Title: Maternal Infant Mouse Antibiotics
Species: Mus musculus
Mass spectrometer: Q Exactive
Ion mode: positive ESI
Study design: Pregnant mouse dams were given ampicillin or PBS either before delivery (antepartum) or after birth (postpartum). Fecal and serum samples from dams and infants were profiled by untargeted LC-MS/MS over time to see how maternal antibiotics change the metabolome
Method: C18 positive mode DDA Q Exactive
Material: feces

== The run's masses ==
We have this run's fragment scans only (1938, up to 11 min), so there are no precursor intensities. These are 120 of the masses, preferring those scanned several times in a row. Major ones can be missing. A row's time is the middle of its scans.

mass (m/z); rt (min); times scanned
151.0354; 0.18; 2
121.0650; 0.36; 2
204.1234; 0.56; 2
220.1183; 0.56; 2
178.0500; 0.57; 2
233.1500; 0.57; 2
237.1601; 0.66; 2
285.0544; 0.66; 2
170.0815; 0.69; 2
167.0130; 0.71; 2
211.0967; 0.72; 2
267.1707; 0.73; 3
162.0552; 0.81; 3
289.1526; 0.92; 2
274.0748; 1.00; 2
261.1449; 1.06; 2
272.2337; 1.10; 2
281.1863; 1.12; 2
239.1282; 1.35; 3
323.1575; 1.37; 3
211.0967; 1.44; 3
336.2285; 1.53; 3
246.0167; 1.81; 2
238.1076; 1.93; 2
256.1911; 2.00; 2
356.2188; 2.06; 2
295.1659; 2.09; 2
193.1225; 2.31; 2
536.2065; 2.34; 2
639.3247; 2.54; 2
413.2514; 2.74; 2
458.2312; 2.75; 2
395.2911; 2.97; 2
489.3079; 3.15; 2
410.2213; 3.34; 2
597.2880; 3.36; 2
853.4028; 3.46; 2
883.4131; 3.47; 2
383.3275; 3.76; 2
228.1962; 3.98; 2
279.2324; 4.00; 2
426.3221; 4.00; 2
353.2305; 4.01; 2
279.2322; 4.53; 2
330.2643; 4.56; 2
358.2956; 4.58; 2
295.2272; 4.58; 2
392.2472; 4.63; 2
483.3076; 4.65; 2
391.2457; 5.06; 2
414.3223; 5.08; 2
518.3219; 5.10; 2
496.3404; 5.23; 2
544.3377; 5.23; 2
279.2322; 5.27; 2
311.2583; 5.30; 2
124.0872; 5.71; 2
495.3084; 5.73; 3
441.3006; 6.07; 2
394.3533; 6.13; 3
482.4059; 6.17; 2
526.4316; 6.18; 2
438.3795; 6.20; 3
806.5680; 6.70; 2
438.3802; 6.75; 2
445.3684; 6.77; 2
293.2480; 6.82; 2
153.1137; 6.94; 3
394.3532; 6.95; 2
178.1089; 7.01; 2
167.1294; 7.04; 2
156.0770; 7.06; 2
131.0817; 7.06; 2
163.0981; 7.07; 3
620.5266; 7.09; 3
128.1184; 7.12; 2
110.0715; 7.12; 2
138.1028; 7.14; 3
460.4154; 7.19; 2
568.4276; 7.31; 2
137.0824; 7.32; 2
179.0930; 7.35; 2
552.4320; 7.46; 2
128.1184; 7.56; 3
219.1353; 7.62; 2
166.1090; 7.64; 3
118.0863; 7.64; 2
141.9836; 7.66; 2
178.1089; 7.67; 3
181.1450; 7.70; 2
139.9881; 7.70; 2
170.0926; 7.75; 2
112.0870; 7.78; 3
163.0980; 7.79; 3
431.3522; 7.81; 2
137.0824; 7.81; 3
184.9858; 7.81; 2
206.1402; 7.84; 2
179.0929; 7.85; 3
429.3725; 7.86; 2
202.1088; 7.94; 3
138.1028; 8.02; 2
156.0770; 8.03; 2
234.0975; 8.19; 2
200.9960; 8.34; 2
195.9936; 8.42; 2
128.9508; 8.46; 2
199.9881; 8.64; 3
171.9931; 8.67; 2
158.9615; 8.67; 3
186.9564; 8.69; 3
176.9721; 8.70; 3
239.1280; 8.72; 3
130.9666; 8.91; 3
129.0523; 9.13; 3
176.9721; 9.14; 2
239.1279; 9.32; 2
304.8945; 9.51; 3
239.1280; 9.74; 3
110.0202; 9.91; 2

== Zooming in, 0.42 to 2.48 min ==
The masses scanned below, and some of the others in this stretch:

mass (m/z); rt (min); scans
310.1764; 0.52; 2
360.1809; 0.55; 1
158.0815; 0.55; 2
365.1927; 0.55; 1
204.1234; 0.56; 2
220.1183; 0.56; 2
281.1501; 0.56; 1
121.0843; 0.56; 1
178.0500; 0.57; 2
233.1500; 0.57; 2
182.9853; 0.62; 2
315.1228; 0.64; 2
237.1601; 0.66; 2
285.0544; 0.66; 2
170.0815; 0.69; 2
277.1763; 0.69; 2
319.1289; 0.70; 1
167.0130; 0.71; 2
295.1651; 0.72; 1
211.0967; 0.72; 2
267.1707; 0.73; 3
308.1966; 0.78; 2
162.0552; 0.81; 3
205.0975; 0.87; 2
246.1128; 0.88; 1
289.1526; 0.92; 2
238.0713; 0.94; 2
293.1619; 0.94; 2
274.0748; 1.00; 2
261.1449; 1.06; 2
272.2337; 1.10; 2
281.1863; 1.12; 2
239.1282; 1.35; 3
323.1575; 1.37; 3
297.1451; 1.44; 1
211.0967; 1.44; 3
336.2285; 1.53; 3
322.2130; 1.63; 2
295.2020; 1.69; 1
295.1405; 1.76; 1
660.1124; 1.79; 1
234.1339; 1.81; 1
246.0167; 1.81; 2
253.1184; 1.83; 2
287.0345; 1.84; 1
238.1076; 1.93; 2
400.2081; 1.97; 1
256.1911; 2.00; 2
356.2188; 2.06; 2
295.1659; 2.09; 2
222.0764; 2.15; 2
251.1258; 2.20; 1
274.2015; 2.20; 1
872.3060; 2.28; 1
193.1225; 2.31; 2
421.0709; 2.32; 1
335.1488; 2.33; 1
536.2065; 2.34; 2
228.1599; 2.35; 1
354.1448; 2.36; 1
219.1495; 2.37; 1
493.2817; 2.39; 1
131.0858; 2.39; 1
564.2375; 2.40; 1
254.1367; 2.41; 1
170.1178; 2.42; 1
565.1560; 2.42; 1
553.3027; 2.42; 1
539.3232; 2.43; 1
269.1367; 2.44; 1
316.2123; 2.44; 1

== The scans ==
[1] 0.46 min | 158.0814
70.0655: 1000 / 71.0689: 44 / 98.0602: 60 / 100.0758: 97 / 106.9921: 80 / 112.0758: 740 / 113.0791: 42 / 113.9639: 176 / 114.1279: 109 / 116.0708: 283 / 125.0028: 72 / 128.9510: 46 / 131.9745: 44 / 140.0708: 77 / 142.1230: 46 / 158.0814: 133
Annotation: [M+H]+ of C7H11NO3, probably N-acetylproline, CC(=O)N1CCCC1C(=O)O. (p = 0.71).
Possible structures for C7H11NO3 [M+H]+ (probability):
N-acetylproline, CC(=O)N1CCCC1C(=O)O (71%)
none of these (29%)
Annotated peaks:
m/z 158.0814 C7H12NO3+ (precursor)
m/z 140.0708 C7H10NO2+
m/z 116.0708 C5H10NO2+
m/z 112.0758 C6H10NO+
m/z 100.0758 C5H10NO+
m/z 98.0602 C5H8NO+
m/z 70.0655 C4H8N+ pyrrolinium (proline/pyrrolidine immonium)

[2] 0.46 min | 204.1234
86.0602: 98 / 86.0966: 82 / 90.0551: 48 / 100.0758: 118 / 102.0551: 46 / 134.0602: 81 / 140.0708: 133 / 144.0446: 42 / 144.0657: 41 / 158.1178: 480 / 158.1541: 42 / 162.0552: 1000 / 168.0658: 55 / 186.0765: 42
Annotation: Composition C9H18NO4+; not identified further. Some main peaks are unassigned, so the spectrum may be mixed.

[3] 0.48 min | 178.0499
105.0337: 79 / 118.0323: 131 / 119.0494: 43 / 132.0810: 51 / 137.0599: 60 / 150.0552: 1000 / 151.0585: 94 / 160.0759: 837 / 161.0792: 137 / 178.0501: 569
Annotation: Likely formula C9H7NO3 ([M+H]+, ion C9H8NO3+).

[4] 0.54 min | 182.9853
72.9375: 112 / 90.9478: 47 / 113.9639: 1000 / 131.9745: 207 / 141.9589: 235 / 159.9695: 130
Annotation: Likely inorganic or metal-containing ion. (p = 0.80)

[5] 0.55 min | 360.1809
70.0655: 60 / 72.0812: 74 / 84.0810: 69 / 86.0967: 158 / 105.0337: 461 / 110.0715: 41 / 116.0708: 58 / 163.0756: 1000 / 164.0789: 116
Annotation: [M+NH4]+ of C20H22O5; best candidate, uncertain: Di(propylene glycol) dibenzoate, CC(COCC(C)OC(=O)c1ccccc1)OC(=O)c1ccccc1. (p = 0.60).
Possible structures for C20H22O5 [M+NH4]+ (probability):
Di(propylene glycol) dibenzoate, CC(COCC(C)OC(=O)c1ccccc1)OC(=O)c1ccccc1 (60%)
2-(2-benzoyloxypropoxy)propyl benzoate, CC(COC(=O)c1ccccc1)OCC(C)OC(=O)c1ccccc1 (14%)
2-(1-benzoyloxypropan-2-yloxy)propyl benzoate, CC(COC(=O)c1ccccc1)OC(C)COC(=O)c1ccccc1 (6%)
3-(3-benzoyloxypropoxy)propyl benzoate, O=C(OCCCOCCCOC(=O)c1ccccc1)c1ccccc1 (4%)
none of these (16%)
Annotated peaks:
m/z 163.0756 C10H11O2+
m/z 105.0337 C7H5O+

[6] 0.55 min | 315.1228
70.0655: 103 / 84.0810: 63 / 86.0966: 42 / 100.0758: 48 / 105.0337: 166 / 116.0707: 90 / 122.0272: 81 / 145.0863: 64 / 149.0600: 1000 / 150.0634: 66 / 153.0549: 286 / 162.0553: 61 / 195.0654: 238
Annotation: By mass alone: 153.0549 C8H9O3+, 145.0863 C7H13O3+, 116.0707 C5H10NO2+, 84.0810 C5H10N+, 70.0655 C4H8N+. No confident formula. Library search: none.

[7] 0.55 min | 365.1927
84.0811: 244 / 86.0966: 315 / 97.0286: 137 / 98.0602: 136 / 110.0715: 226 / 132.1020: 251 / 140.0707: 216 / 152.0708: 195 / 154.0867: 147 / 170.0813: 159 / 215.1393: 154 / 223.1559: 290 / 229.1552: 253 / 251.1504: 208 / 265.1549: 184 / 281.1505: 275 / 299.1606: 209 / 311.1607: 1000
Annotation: Ion formula probably C15H29N2O8+. (p = 0.52).
Annotated peaks:
m/z 311.1607 C15H23N2O5+
m/z 299.1606 C14H23N2O5+
m/z 281.1505 C14H21N2O4+
m/z 265.1549 C14H21N2O3+
m/z 229.1552 C11H21N2O3+
m/z 215.1393 C10H19N2O3+
m/z 170.0813 C8H12NO3+
m/z 154.0867 C8H12NO2+
m/z 152.0708 C8H10NO2+
m/z 140.0707 C7H10NO2+
m/z 132.1020 C6H14NO2+
m/z 98.0602 C5H8NO+
m/z 97.0286 C5H5O2+
m/z 86.0966 C5H12N+
m/z 84.0811 C5H10N+

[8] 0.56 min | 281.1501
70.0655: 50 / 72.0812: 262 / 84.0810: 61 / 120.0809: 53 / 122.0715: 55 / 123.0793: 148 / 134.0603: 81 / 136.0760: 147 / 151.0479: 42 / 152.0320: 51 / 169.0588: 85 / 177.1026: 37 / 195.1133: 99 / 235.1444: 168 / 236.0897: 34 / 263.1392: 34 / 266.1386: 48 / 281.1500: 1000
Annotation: Ion formula probably C14H21N2O4+. (p = 0.61).
Annotated peaks:
m/z 281.1500 C14H21N2O4+ (precursor)
m/z 263.1392 C14H19N2O3+
m/z 235.1444 C13H19N2O2+
m/z 195.1133 C10H15N2O2+
m/z 177.1026 C10H13N2O+
m/z 136.0760 C8H10NO+
m/z 134.0603 C8H8NO+
m/z 120.0809 C8H10N+
m/z 84.0810 C5H10N+
m/z 72.0812 C4H10N+
m/z 70.0655 C4H8N+

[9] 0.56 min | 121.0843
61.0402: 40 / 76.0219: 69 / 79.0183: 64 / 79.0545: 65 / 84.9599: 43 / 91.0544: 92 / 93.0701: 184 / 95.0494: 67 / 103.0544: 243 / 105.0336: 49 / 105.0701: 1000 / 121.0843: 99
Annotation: Ion formula probably C8H10N+. What was isolated is the M+1 isotope of that ion.

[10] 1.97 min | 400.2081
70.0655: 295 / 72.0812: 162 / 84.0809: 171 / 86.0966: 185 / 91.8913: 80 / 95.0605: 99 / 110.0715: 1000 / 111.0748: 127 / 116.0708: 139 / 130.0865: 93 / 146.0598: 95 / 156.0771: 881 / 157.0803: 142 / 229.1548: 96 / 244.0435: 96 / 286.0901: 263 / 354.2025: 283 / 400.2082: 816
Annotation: Precursor loses CH2O2 to 354.2025. Tentative formulas, best first: C18H30N3O7+, score 0.85. The first would be C18H29N3O7 as [M+H]+. Under C18H30N3O7+: fragments: 354.2025 C17H28N3O5+, 229.1548 C11H21N2O3+, 156.0771 C6H10N3O2+, 146.0598 C9H8NO+, 130.0865 C6H12NO2+, 116.0708 C5H10NO2+, 110.0715 C5H8N3+, 95.0605 C5H7N2+, 86.0966 C5H12N+, 84.0809 C5H10N+, 72.0812 C4H10N+, 70.0655 C4H8N+. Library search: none.

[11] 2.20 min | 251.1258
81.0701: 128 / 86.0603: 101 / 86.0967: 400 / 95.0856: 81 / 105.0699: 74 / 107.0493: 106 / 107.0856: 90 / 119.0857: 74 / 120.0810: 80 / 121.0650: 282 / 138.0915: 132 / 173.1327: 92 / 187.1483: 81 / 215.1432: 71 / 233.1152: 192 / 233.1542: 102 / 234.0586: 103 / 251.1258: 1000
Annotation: Precursor loses H2O to 233.1152. By mass alone: 120.0810 C8H10N+, 107.0856 C8H11+, 95.0856 C7H11+, 86.0967 C5H12N+, 86.0603 C4H8NO+, 81.0701 C6H9+. Commonly read as 120.0810 (phenylalanine immonium), 86.0967 (leucine or isoleucine immonium), though other structures fit. No confident formula. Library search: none.

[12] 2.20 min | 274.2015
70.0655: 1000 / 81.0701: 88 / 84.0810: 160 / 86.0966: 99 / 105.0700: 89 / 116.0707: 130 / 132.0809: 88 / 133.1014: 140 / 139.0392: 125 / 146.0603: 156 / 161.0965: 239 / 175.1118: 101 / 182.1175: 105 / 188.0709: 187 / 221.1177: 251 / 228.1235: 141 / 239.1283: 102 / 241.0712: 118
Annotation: Ion formula probably C14H28NO4+. (p = 0.59).
Annotated peaks:
m/z 175.1118 C12H15O+
m/z 161.0965 C11H13O+
m/z 139.0392 C7H7O3+
m/z 133.1014 C10H13+
m/z 132.0809 C9H10N+
m/z 116.0707 C5H10NO2+
m/z 105.0700 C8H9+
m/z 86.0966 C5H12N+
m/z 84.0810 C5H10N+
m/z 81.0701 C6H9+
m/z 70.0655 C4H8N+

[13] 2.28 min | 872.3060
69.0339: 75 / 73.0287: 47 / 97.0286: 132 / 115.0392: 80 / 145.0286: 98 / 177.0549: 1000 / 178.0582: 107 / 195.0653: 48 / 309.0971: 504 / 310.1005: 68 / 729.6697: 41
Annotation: Likely formula C35H50O24 ([M+NH4]+, ion C35H54NO24+). (p = 0.87).
Annotated peaks:
m/z 309.0971 C15H17O7+
m/z 195.0653 C10H11O4+
m/z 177.0549 C10H9O3+
m/z 145.0286 C9H5O2+
m/z 115.0392 C5H7O3+
m/z 97.0286 C5H5O2+
m/z 73.0287 C3H5O2+
m/z 69.0339 C4H5O+

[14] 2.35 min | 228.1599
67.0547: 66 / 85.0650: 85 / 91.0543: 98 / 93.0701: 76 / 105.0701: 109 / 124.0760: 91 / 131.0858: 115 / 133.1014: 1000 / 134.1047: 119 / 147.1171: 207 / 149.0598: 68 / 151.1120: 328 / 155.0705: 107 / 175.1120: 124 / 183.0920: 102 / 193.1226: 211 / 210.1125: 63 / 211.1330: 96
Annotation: [M+NH4]+ of C12H18O3; best candidate, uncertain: Jasmonic acid, CCC=CCC1C(=O)CCC1CC(=O)O. (p = 0.68).
Possible structures for C12H18O3 [M+NH4]+ (probability):
Jasmonic acid, CCC=CCC1C(=O)CCC1CC(=O)O (68%)
none of these (32%)
Annotated peaks:
m/z 211.1330 C12H19O3+
m/z 193.1226 C12H17O2+
m/z 175.1120 C12H15O+
m/z 155.0705 C8H11O3+
m/z 151.1120 C10H15O+
m/z 147.1171 C11H15+
m/z 133.1014 C10H13+
m/z 131.0858 C10H11+
m/z 105.0701 C8H9+
m/z 93.0701 C7H9+
m/z 91.0543 C7H7+
m/z 85.0650 C5H9O+
m/z 67.0547 C5H7+

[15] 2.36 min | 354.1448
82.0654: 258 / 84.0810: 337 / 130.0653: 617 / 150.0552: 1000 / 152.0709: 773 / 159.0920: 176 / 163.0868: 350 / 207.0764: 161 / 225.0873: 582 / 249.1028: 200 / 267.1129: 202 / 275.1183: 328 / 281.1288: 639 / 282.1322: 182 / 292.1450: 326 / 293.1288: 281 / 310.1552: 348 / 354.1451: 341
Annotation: Likely formula C19H19N3O4 ([M+H]+, ion C19H20N3O4+). (p = 0.85).
Possible structures for C19H19N3O4 [M+H]+ (probability):
Cc1ncc(CO)c(C2NC(C(=O)O)Cc3c2[nH]c2ccccc32)c1O (46%)
Cc1ncc(CO)c(C=NC(Cc2c[nH]c3ccccc23)C(=O)O)c1O (9%)
O=C(O)C1=CC(=CC=NC(Cc2c[nH]c3ccccc23)C(=O)O)CCN1 (3%)
none of these (42%)
Annotated peaks:
m/z 354.1451 C19H20N3O4+ (precursor)
m/z 310.1552 C18H20N3O2+
m/z 293.1288 C18H17N2O2+
m/z 292.1450 C18H18N3O+
m/z 281.1288 C17H17N2O2+
m/z 275.1183 C18H15N2O+
m/z 267.1129 C16H15N2O2+
m/z 249.1028 C16H13N2O+
m/z 225.0873 C10H13N2O4+
m/z 207.0764 C10H11N2O3+
m/z 163.0868 C9H11N2O+
m/z 159.0920 C10H11N2+
m/z 152.0709 C8H10NO2+
m/z 150.0552 C8H8NO2+
m/z 130.0653 C9H8N+
m/z 84.0810 C5H10N+
m/z 82.0654 C5H8N+

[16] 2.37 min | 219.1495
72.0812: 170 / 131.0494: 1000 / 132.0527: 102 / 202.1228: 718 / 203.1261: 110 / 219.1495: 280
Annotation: [M+H]+ of C13H18N2O; best candidate, uncertain: Cinnamoyl putrescin, NCCCCNC(=O)C=Cc1ccccc1. (p = 0.67).
Possible structures for C13H18N2O [M+H]+ (probability):
Cinnamoyl putrescin, NCCCCNC(=O)C=Cc1ccccc1 (67%)
none of these (33%)
Annotated peaks:
m/z 219.1495 C13H19N2O+ (precursor)
m/z 202.1228 C13H16NO+
m/z 131.0494 C9H7O+
m/z 72.0812 C4H10N+

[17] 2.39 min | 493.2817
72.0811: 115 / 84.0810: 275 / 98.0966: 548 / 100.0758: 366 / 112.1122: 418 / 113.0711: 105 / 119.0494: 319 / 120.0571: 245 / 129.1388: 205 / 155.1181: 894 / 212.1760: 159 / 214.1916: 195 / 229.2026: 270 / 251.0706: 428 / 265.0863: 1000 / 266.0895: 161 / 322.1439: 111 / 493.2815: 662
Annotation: Tentatively O=C1C2c3cc(ccc3OC2c2ccc(O)cc2)C2CC(O)=NCCCN1CCCCNCCCN2 or a related isomer (C28H36N4O4, [M+H]+). (p = 0.51).
Possible structures for C28H36N4O4 [M+H]+ (probability):
O=C1C2c3cc(ccc3OC2c2ccc(O)cc2)C2CC(O)=NCCCN1CCCCNCCCN2 (35%)
O=C1CC2NCCCNCCCCN(CCCN1)C(=O)C=Cc1ccc(O)c(c1)Oc1ccc2cc1 (12%)
O=C1CC2NCCCNCCCCN(CCCN1)C(=O)C1c3c(cccc32)OC1c1ccc(O)cc1 (11%)
O=C1CC2NCCCCNCCCN(CCCN1)C(=O)C1c3cc2ccc3OC1c1ccc(O)cc1 (6%)
none of these (36%)
Annotated peaks:
m/z 493.2815 C28H37N4O4+ (precursor)
m/z 322.1439 C20H20NO3+
m/z 265.0863 C17H13O3+
m/z 251.0706 C16H11O3+
m/z 229.2026 C11H25N4O+
m/z 214.1916 C11H24N3O+
m/z 212.1760 C11H22N3O+
m/z 155.1181 C8H15N2O+
m/z 129.1388 C7H17N2+
m/z 120.0571 C8H8O+•
m/z 119.0494 C8H7O+
m/z 113.0711 C5H9N2O+
m/z 112.1122 C7H14N+
m/z 100.0758 C5H10NO+
m/z 98.0966 C6H12N+
m/z 84.0810 C5H10N+
m/z 72.0811 C4H10N+

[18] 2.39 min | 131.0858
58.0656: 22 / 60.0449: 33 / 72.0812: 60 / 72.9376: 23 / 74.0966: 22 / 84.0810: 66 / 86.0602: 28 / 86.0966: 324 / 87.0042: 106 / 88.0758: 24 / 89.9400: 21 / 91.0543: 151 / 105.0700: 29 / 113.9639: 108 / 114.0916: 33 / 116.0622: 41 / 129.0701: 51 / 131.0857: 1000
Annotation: By mass alone: 129.0701 C10H9+, 105.0700 C8H9+, 91.0543 C7H7+. Commonly read as 91.0543 (benzyl or tropylium), though other structures fit. No confident formula. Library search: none.

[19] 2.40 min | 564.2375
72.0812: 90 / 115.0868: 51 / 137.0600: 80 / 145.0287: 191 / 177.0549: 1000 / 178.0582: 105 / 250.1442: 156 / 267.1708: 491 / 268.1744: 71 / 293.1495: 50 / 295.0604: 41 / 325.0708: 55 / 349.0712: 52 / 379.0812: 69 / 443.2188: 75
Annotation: By mass alone: 137.0600 C8H9O2+, 115.0868 C5H11N2O+, 72.0812 C4H10N+. No confident formula. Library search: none.

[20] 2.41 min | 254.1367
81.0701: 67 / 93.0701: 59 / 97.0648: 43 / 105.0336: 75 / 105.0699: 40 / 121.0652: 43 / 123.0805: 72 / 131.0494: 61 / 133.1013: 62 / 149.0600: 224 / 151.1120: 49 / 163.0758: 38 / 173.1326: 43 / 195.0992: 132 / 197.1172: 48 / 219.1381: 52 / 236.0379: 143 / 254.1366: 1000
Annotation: Ion formula probably C11H21NNaO4+. Another ion of the same compound would help confirm this. (p = 0.69).
Annotated peaks:
m/z 254.1366 C11H21NNaO4+ (precursor)
m/z 197.1172 C11H17O3+
m/z 195.0992 C9H16NaO3+
m/z 163.0758 C10H11O2+
m/z 151.1120 C10H15O+
m/z 149.0600 C9H9O2+
m/z 133.1013 C10H13+
m/z 131.0494 C9H7O+
m/z 123.0805 C8H11O+
m/z 121.0652 C8H9O+
m/z 105.0699 C8H9+
m/z 105.0336 C7H5O+
m/z 97.0648 C6H9O+
m/z 93.0701 C7H9+
m/z 81.0701 C6H9+

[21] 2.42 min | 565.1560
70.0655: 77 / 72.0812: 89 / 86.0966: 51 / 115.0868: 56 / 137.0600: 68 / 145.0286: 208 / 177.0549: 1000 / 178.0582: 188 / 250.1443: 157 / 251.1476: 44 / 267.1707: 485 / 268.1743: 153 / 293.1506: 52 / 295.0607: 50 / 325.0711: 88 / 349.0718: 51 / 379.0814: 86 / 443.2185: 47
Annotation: Likely formula C26H28O14 ([M+H]+, ion C26H29O14+). (p = 0.83).
Possible structures for C26H28O14 [M+H]+ (probability):
Schaftoside, O=c1cc(-c2ccc(O)cc2)oc2c(C3OCC(O)C(O)C3O)c(O)c(C3OC(CO)C(O)C(O)C3O)c(O)c12 (28%)
Isoschaftoside, O=c1cc(-c2ccc(O)cc2)oc2c(C3OC(CO)C(O)C(O)C3O)c(O)c(C3OCC(O)C(O)C3O)c(O)c12 (13%)
none of these (59%)
Annotated peaks:
m/z 325.0711 C18H13O6+
m/z 295.0607 C17H11O5+
m/z 177.0549 C10H9O3+
m/z 145.0286 C9H5O2+
m/z 137.0600 C8H9O2+

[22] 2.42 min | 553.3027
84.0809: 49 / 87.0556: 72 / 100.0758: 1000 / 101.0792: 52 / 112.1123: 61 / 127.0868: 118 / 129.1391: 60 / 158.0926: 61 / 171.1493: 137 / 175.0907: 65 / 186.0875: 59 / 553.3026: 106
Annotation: By mass alone: 171.1493 C9H19N2O+, 158.0926 C6H12N3O2+, 129.1391 C7H17N2+, 127.0868 C6H11N2O+, 112.1123 C7H14N+, 100.0758 C5H10NO+, 87.0556 C3H7N2O+. Tentative formulas, best first: C30H41N4O6+, score 0.17. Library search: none.

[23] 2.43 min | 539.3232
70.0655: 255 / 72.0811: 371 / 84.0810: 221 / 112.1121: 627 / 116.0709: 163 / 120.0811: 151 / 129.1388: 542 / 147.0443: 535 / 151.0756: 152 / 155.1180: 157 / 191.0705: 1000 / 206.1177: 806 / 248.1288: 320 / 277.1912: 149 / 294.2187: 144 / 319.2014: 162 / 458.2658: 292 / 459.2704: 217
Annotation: Likely formula C30H42N4O5 ([M+H]+, ion C30H43N4O5+). (p = 0.79).
Possible structures for C30H42N4O5 [M+H]+ (probability):
COc1ccc(C=CC(=O)N2CCCCNCCCNC(c3ccc(O)cc3)CC(=O)NCCC2)cc1OC (in silico) (11%)
none of these (89%)
Annotated peaks:
m/z 458.2658 C25H36N3O5+
m/z 319.2014 C18H27N2O3+
m/z 294.2187 C16H28N3O2+
m/z 277.1912 C16H25N2O2+
m/z 248.1288 C14H18NO3+
m/z 206.1177 C12H16NO2+
m/z 191.0705 C11H11O3+
m/z 155.1180 C8H15N2O+
m/z 151.0756 C9H11O2+
m/z 147.0443 C9H7O2+
m/z 129.1388 C7H17N2+
m/z 120.0811 C8H10N+
m/z 116.0709 C5H10NO2+
m/z 112.1121 C7H14N+
m/z 84.0810 C5H10N+
m/z 72.0811 C4H10N+
m/z 70.0655 C4H8N+

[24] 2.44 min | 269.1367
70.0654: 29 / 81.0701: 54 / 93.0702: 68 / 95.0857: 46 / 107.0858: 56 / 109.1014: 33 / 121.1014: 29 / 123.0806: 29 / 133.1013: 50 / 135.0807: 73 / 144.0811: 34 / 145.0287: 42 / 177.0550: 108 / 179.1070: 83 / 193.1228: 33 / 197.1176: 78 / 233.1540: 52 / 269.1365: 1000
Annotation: By mass alone: 144.0811 C10H10N+, 135.0807 C9H11O+, 133.1013 C10H13+, 123.0806 C8H11O+, 121.1014 C9H13+, 109.1014 C8H13+, 107.0858 C8H11+, 95.0857 C7H11+, 93.0702 C7H9+, 81.0701 C6H9+, 70.0654 C4H8N+. Commonly read as 70.0654 (proline immonium), though other structures fit. No confident formula. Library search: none.

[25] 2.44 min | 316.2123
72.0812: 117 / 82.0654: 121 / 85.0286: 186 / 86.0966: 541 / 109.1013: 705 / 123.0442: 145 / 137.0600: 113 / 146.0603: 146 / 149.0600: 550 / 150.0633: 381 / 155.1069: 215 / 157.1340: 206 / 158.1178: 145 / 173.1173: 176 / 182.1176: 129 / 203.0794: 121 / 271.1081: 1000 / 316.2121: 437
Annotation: Composition C16H30NO5+; not identified further. (p = 0.92).
Annotated peaks:
m/z 316.2121 C16H30NO5+ (precursor)
m/z 182.1176 C10H16NO2+
m/z 173.1173 C9H17O3+
m/z 158.1178 C8H16NO2+
m/z 155.1069 C9H15O2+
m/z 149.0600 C9H9O2+
m/z 146.0603 C9H8NO+
m/z 137.0600 C8H9O2+
m/z 123.0442 C7H7O2+
m/z 109.1013 C8H13+
m/z 86.0966 C5H12N+
m/z 85.0286 C4H5O2+
m/z 82.0654 C5H8N+
m/z 72.0812 C4H10N+

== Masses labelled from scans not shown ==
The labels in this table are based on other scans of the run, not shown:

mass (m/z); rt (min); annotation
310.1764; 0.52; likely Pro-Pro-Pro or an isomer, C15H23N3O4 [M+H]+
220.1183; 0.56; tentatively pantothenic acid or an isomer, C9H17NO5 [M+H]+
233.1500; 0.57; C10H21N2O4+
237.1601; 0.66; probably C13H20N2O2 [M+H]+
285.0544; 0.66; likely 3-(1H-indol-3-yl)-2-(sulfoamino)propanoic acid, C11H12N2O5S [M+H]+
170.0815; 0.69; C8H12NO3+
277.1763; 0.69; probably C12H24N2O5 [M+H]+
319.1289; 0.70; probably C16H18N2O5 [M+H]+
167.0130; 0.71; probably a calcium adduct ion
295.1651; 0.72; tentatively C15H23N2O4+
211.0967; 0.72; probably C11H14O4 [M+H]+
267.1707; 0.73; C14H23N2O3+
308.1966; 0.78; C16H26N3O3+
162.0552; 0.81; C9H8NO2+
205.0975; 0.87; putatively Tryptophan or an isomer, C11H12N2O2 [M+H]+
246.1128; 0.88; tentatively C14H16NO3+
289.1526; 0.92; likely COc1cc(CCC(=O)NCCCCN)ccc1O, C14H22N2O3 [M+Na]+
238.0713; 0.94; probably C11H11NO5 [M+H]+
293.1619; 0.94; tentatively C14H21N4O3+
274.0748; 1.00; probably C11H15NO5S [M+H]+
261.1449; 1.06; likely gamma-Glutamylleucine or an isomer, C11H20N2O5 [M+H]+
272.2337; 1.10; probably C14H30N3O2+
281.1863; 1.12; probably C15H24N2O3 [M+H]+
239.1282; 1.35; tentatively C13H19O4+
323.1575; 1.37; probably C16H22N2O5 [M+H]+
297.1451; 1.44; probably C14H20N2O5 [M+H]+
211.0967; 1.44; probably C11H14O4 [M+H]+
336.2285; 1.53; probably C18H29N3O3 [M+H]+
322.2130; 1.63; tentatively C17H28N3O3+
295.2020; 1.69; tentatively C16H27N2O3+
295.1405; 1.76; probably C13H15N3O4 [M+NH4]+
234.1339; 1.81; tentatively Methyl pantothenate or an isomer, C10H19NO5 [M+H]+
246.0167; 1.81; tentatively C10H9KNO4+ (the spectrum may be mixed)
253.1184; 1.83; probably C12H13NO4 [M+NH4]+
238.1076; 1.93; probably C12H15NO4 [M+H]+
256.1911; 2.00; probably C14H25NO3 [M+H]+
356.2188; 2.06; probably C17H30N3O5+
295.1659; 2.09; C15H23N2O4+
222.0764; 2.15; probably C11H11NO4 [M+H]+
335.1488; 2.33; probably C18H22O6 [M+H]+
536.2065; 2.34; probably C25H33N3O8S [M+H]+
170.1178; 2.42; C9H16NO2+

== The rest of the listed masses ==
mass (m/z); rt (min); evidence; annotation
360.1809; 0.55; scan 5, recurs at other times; tentatively Di(propylene glycol) dibenzoate, C20H22O5 [M+NH4]+, usually a lab contaminant (perhaps background, or a peak's tail)
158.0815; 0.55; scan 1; likely N-acetylproline, C7H11NO3 [M+H]+
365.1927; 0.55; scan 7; tentatively C15H29N2O8+
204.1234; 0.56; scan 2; probably C9H18NO4+ (the spectrum may be mixed)
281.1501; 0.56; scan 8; tentatively C14H21N2O4+
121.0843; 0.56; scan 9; perhaps an isotope peak of C8H10N+
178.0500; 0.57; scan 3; probably C9H7NO3 [M+H]+
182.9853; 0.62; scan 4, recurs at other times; probably an inorganic or metal-containing ion (perhaps background, or a peak's tail)
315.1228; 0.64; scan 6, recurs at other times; unknown (perhaps background, or a peak's tail)
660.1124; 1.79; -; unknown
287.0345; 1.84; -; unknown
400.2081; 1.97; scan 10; unknown
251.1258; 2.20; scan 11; unknown
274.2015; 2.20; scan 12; tentatively C14H28NO4+
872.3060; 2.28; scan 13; probably C35H50O24 [M+NH4]+
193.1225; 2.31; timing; probably [M+H-H2O]+ of the molecule that gives 228.1599 (tentatively Jasmonic acid)
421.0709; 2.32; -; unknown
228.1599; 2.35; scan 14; tentatively Jasmonic acid, C12H18O3 [M+NH4]+
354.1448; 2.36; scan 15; probably C19H19N3O4 [M+H]+
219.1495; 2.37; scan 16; tentatively Cinnamoyl putrescin, C13H18N2O [M+H]+
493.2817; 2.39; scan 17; tentatively O=C1C2c3cc(ccc3OC2c2ccc(O)cc2)C2CC(O)=NCCCN1CCCCNCCCN2 or an isomer, C28H36N4O4 [M+H]+
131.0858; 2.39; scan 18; unknown
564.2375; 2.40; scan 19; unknown
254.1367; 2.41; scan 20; tentatively C11H21NNaO4+
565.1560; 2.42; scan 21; probably C26H28O14 [M+H]+
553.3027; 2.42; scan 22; unknown
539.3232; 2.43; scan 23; probably C30H42N4O5 [M+H]+
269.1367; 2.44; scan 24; unknown
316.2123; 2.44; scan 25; C16H30NO5+

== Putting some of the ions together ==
- At 2.35 min, 2 masses probably come from one molecule, tentatively Jasmonic acid (C12H18O3): 228.1599 [M+NH4]+ and 193.1225 [M+H-H2O]+.